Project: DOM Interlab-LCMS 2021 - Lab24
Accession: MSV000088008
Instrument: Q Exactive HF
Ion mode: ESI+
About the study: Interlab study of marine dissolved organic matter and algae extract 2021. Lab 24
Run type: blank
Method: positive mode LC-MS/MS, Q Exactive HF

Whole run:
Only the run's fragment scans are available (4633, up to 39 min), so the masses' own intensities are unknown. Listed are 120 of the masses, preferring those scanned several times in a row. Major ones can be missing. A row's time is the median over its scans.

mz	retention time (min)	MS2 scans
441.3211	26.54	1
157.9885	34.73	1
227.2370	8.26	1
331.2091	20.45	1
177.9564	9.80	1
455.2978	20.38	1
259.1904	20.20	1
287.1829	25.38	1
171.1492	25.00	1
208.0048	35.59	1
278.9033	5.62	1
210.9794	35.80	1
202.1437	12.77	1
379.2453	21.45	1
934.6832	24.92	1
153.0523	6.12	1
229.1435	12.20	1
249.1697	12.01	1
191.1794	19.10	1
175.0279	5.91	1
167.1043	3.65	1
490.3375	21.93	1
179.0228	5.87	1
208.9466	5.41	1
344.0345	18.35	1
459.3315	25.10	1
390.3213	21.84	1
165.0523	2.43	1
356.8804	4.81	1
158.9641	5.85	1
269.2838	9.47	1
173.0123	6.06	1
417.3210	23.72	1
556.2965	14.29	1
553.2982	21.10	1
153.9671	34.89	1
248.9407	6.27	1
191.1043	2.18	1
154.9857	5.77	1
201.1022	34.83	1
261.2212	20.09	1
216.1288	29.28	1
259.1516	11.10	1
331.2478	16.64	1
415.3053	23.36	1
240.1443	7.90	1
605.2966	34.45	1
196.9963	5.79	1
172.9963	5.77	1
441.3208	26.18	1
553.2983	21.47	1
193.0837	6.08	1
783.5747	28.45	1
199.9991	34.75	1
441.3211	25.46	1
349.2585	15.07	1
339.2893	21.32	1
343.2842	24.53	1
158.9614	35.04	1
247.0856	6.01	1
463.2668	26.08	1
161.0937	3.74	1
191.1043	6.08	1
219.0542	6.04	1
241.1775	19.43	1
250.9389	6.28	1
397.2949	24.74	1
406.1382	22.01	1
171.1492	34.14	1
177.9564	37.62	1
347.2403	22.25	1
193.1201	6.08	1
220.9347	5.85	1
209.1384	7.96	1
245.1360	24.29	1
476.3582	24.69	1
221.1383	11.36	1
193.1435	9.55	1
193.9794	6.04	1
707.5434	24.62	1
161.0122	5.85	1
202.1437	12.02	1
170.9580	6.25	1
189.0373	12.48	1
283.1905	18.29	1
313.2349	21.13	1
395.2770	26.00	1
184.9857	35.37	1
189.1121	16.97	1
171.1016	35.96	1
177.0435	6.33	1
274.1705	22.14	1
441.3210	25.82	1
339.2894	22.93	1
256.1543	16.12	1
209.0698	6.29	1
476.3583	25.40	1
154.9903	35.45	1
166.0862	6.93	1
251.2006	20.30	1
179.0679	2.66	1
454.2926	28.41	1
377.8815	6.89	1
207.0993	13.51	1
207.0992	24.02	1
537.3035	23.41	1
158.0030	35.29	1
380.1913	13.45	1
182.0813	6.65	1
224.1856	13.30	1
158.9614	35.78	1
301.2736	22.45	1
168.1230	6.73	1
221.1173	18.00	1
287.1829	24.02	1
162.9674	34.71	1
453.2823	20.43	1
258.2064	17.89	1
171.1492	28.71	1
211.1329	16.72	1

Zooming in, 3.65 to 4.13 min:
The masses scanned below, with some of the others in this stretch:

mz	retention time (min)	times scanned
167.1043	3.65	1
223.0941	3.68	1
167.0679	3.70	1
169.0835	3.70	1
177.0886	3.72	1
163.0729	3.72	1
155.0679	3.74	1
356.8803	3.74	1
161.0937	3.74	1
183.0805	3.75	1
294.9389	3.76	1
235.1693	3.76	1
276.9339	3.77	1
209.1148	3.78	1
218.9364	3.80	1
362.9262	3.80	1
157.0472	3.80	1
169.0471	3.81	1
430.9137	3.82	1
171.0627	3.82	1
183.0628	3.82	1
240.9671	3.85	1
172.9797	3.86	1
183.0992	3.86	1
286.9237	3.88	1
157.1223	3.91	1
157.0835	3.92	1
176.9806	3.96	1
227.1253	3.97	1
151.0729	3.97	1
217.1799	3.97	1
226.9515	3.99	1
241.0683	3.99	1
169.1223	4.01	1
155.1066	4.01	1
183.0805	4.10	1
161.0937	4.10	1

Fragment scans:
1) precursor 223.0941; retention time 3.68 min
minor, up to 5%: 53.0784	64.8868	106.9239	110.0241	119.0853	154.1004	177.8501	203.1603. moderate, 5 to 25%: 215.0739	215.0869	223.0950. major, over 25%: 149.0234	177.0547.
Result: Ion formula C10H16NaO4+; adduct and structure open. This ion alone may not settle the call. Some main peaks are unassigned, so the spectrum may be mixed.

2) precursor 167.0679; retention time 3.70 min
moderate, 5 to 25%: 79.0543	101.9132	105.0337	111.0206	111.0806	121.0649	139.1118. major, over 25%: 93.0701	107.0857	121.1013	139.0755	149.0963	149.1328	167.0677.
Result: Fragments with one fitting formula: 111.0806 C7H11O+.

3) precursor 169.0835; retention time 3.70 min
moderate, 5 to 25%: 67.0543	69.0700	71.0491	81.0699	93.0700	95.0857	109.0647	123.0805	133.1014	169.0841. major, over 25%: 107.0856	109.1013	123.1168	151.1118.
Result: Fragments with one fitting formula: 71.0491 C4H7O+, 69.0700 C5H9+.

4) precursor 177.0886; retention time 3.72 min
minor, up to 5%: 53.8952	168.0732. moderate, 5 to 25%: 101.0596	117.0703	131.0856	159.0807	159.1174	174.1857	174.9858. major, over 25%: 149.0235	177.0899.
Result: Ion formula C9H14NaO2+; adduct and structure open. This ion alone may not settle the call.

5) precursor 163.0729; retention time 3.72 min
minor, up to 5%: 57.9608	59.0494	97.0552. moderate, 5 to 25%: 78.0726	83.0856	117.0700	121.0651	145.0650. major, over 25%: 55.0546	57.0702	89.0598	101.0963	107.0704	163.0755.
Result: Ion C10H11O2+, likely [M+H]+ of C10H10O2; structure open.

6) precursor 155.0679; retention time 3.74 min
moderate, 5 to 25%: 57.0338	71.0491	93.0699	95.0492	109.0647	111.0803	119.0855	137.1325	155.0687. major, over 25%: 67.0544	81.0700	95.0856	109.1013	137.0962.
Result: Tentative composition C6H12NaO3+. Some main peaks are unassigned, so the spectrum may be mixed.

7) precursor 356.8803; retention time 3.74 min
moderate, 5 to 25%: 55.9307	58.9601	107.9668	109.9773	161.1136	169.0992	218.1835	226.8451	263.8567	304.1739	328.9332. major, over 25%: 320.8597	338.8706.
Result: Reads as inorganic or metal-containing ion. Estimated probability 0.65.

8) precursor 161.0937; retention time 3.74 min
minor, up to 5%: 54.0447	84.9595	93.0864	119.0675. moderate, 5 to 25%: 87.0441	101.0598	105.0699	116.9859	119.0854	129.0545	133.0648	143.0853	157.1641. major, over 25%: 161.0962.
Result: Ion C11H13O+, likely [M+H]+ of C11H12O; structure open.

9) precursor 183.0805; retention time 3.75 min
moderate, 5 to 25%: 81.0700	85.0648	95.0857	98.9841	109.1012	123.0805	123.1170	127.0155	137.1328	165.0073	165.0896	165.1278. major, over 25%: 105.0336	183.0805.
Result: Ion C13H11O+, likely [M+H]+ of C13H10O; structure open. Estimated probability 0.95.
Peak formulas, by exact mass: 105.0336 C7H5O+ | 183.0805 C13H11O+ (precursor)
Ranked candidates for C13H10O [M+H]+: Benzophenone, O=C(c1ccccc1)c1ccccc1, p=0.35 | none of these, p=0.65

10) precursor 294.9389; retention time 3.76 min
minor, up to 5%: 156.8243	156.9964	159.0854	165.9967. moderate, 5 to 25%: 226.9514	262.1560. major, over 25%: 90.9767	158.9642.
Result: Reads as salt cluster ion. Estimated probability 0.80.

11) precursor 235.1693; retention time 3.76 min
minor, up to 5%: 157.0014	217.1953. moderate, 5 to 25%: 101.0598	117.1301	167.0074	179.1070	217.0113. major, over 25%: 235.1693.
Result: Tentative composition C15H23O2+.

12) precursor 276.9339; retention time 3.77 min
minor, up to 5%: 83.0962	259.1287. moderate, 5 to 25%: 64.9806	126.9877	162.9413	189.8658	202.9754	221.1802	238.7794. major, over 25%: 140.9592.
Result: Reads as inorganic or metal-containing ion. Estimated probability 0.65.

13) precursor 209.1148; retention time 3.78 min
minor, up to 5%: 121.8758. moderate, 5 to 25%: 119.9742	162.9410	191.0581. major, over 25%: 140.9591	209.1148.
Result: Tentative composition C10H18NaO3+. This ion alone may not settle the call. Some main peaks are unassigned, so the spectrum may be mixed.

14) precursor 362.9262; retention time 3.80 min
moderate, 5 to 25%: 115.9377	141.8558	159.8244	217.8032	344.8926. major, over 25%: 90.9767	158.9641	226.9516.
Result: Reads as salt cluster ion. Estimated probability 0.80.

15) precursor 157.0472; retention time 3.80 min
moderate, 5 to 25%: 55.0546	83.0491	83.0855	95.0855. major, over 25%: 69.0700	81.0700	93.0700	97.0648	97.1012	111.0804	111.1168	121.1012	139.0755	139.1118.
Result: Tentative composition C5H10NaO4+. Some main peaks are unassigned, so the spectrum may be mixed.

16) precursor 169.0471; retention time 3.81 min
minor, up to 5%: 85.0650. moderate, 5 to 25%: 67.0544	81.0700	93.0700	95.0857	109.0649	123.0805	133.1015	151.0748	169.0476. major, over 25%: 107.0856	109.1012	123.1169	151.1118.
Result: Tentative composition C6H10NaO4+. A better scan would help confirm this. Some main peaks are unassigned, so the spectrum may be mixed.

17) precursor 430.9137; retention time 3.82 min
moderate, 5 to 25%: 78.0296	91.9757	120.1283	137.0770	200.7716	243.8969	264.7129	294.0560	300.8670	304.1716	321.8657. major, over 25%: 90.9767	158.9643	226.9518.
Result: Reads as salt cluster ion. Estimated probability 0.80.

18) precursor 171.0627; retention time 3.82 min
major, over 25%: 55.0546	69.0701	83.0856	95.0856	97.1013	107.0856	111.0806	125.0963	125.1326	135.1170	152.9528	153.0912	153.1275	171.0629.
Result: Ion C6H12NaO4+, likely [M+Na]+ of C6H12O4; structure open.

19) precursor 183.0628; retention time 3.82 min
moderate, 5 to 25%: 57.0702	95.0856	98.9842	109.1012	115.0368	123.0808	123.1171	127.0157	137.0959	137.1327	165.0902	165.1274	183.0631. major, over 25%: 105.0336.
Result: Tentative composition C7H12NaO4+. Estimated probability 0.73.
Peak formulas, by exact mass: 57.0702 C4H9+ | 105.0336 C7H5O+ | 115.0368 C3H8NaO3+ | 183.0631 C7H12NaO4+ (precursor)
Ranked candidates for C7H12O4 [M+Na]+: 3,3-Dimethylglutaric acid, CC(C)(CC(=O)O)CC(=O)O, p=0.08 | 2,2-dimethylglutaric acid, CC(C)(CCC(=O)O)C(=O)O, p=0.06 | none of these, p=0.86

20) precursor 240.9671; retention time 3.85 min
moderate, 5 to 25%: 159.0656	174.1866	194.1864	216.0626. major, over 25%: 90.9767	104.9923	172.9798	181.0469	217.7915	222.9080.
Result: Likely salt cluster ion: C4H5O6Na4+. Estimated probability 0.97.

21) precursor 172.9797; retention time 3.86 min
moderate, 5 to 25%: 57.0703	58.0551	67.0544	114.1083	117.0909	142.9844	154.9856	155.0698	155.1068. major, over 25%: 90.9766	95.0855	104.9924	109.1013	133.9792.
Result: Likely salt cluster ion: C3H4O4Na3+. Estimated probability 0.94.

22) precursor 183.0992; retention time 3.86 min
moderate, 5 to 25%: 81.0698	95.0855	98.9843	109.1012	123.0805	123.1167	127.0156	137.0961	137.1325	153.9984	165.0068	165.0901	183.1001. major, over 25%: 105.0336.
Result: Tentative composition C8H16NaO3+.

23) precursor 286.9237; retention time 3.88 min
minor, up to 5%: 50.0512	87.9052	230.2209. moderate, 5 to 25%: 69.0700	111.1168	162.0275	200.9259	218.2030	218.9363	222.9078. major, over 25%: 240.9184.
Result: Reads as inorganic or metal-containing ion. Estimated probability 0.80.

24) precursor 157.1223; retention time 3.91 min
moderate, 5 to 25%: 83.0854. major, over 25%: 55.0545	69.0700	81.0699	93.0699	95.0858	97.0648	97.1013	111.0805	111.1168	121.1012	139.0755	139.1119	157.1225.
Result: Ion C9H17O2+, likely [M+H]+ of C9H16O2; structure open. Estimated probability 0.94. Likely class: Lactones.
Peak formulas, by exact mass: 55.0545 C4H7+ | 69.0700 C5H9+ | 81.0699 C6H9+ | 83.0854 C6H11+ | 93.0699 C7H9+ | 95.0858 C7H11+ | 97.0648 C6H9O+ | 97.1013 C7H13+ | 111.0805 C7H11O+ | 111.1168 C8H15+ | 121.1012 C9H13+ | 139.1119 C9H15O+ | 157.1225 C9H17O2+ (precursor)
Ranked candidates for C9H16O2 [M+H]+: Hept-trans-2-en-1-yl acetate, CCCCC=CCOC(C)=O, p=0.03 | hex-2-en-1-yl propanoate, CCCC=CCOC(=O)CC, p=0.03 | Delta-nonalactone, CCCCC1CCCC(=O)O1, p=0.03 | Allyl hexanoate, C=CCOC(=O)CCCCC, p=0.03 | none of these, p=0.88

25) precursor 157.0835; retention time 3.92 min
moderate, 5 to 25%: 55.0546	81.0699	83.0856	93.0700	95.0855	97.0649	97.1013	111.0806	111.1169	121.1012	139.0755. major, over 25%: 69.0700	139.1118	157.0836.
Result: Ion C6H14NaO3+, likely [M+Na]+ of C6H14O3; structure open.

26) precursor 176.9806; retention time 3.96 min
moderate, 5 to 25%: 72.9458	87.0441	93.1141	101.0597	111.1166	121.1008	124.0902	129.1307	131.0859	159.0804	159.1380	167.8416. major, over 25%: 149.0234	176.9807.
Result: Unassigned.

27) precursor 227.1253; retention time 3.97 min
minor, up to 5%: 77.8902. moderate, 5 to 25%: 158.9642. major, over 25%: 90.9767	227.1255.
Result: Ion formula C10H20NaO4+; adduct and structure open. This ion alone may not settle the call. Some main peaks are unassigned, so the spectrum may be mixed.

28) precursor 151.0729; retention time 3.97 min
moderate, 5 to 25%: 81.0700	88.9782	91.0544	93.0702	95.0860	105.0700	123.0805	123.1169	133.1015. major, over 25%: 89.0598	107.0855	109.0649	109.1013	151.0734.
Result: Ion C9H11O2+, likely [M+H]+ of C9H10O2; structure open. Estimated probability 0.78.
Peak formulas, by exact mass: 81.0700 C6H9+ | 91.0544 C7H7+ | 93.0702 C7H9+ | 95.0860 C7H11+ | 105.0700 C8H9+ | 107.0855 C8H11+ | 109.0649 C7H9O+ | 123.0805 C8H11O+

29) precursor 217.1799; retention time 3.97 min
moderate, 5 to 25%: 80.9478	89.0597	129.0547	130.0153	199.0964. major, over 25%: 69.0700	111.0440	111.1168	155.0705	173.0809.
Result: Ion C12H25O3+, likely [M+H]+ of C12H24O3; structure open.

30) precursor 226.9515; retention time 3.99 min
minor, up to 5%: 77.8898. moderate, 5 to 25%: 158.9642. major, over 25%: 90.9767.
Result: Reads as salt cluster ion. A better scan would help confirm this. Estimated probability 0.95.

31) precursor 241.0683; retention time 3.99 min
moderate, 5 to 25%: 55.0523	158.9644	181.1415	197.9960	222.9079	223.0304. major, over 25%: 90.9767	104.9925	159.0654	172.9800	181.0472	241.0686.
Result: Ion formula C9H14NaO6+; adduct and structure open.

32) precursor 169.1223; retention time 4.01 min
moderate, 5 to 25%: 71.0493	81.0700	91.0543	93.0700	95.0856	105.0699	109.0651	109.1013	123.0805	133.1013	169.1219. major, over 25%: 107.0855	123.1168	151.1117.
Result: Ion C10H17O2+, likely [M+H]+ of C10H16O2; structure open. Estimated probability 0.96.
Peak formulas, by exact mass: 71.0493 C4H7O+ | 81.0700 C6H9+ | 91.0543 C7H7+ | 93.0700 C7H9+ | 95.0856 C7H11+ | 105.0699 C8H9+ | 107.0855 C8H11+ | 109.0651 C7H9O+ | 109.1013 C8H13+ | 123.0805 C8H11O+ | 123.1168 C9H15+ | 133.1013 C10H13+ | 151.1117 C10H15O+ | 169.1219 C10H17O2+ (precursor)

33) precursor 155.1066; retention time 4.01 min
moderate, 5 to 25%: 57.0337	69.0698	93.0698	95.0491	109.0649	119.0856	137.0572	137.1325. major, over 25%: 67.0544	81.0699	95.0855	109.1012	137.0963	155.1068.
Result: Ion C9H15O2+, likely [M+H]+ of C9H14O2; structure open. Estimated probability 0.81.
Peak formulas, by exact mass: 57.0337 C3H5O+ | 67.0544 C5H7+ | 69.0698 C5H9+ | 81.0699 C6H9+ | 93.0698 C7H9+ | 95.0491 C6H7O+ | 95.0855 C7H11+ | 109.0649 C7H9O+ | 109.1012 C8H13+ | 119.0856 C9H11+ | 137.0963 C9H13O+ | 155.1068 C9H15O2+ (precursor)
Ranked candidates for C9H14O2 [M+H]+: 5-pent-1-enyloxolan-2-one, CCCC=CC1CCC(=O)O1, p=0.18 | none of these, p=0.82

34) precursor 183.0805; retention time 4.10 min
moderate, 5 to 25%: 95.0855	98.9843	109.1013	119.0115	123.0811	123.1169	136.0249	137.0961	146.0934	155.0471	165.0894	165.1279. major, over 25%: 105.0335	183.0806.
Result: Ion C13H11O+, likely [M+H]+ of C13H10O; structure open. Estimated probability 0.93.
Peak formulas, by exact mass: 105.0335 C7H5O+ | 183.0806 C13H11O+ (precursor)
Ranked candidates for C13H10O [M+H]+: Benzophenone, O=C(c1ccccc1)c1ccccc1, p=0.34 | none of these, p=0.66

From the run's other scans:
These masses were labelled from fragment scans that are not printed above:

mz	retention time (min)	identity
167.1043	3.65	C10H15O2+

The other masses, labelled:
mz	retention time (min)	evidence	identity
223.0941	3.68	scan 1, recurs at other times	probably C10H16NaO4+ (the spectrum may be mixed) (perhaps background, or a peak's tail)
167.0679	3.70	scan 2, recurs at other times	unassigned (perhaps background, or a peak's tail)
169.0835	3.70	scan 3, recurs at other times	unassigned (perhaps background, or a peak's tail)
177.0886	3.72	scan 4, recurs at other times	probably C9H14NaO2+ (perhaps background, or a peak's tail)
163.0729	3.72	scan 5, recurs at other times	probably C10H10O2 [M+H]+ (perhaps background, or a peak's tail)
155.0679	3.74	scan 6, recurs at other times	tentatively C6H12NaO3+ (the spectrum may be mixed) (perhaps background, or a peak's tail)
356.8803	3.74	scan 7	probably an inorganic or metal-containing ion
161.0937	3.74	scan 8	probably C11H12O [M+H]+
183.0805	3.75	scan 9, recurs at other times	probably C13H10O [M+H]+ (perhaps background, or a peak's tail)
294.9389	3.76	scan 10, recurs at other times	probably a salt cluster ion (perhaps background, or a peak's tail)
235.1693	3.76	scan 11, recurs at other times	tentatively C15H23O2+ (perhaps background, or a peak's tail)
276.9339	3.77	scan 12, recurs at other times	probably an inorganic or metal-containing ion (perhaps background, or a peak's tail)
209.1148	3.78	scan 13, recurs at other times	tentatively C10H18NaO3+ (the spectrum may be mixed) (perhaps background, or a peak's tail)
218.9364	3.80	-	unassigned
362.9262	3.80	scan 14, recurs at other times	probably a salt cluster ion (perhaps background, or a peak's tail)
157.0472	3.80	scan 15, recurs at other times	tentatively C5H10NaO4+ (the spectrum may be mixed) (perhaps background, or a peak's tail)
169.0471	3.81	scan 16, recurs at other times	tentatively C6H10NaO4+ (the spectrum may be mixed) (perhaps background, or a peak's tail)
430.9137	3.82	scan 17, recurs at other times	probably a salt cluster ion (perhaps background, or a peak's tail)
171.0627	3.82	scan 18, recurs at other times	probably C6H12O4 [M+Na]+ (perhaps background, or a peak's tail)
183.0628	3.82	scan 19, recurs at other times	tentatively C7H12NaO4+ (perhaps background, or a peak's tail)
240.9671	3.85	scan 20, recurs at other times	probably a salt cluster ion (perhaps background, or a peak's tail)
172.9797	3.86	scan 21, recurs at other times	probably a salt cluster ion (perhaps background, or a peak's tail)
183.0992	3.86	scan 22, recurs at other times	tentatively C8H16NaO3+ (perhaps background, or a peak's tail)
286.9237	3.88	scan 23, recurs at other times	probably an inorganic or metal-containing ion (perhaps background, or a peak's tail)
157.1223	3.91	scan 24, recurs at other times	probably C9H16O2 [M+H]+ (perhaps background, or a peak's tail)
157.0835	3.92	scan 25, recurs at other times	probably C6H14O3 [M+Na]+ (perhaps background, or a peak's tail)
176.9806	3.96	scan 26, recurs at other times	unassigned (perhaps background, or a peak's tail)
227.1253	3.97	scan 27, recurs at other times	probably C10H20NaO4+ (the spectrum may be mixed) (perhaps background, or a peak's tail)
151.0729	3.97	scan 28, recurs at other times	probably C9H10O2 [M+H]+ (perhaps background, or a peak's tail)
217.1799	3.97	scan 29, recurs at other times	probably C12H24O3 [M+H]+ (perhaps background, or a peak's tail)
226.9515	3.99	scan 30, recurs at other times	probably a salt cluster ion (perhaps background, or a peak's tail)
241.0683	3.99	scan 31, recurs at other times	probably C9H14NaO6+ (perhaps background, or a peak's tail)
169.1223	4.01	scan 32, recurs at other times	probably C10H16O2 [M+H]+ (perhaps background, or a peak's tail)
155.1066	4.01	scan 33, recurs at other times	probably C9H14O2 [M+H]+ (perhaps background, or a peak's tail)
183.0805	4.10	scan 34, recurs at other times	probably C13H10O [M+H]+ (perhaps background, or a peak's tail)
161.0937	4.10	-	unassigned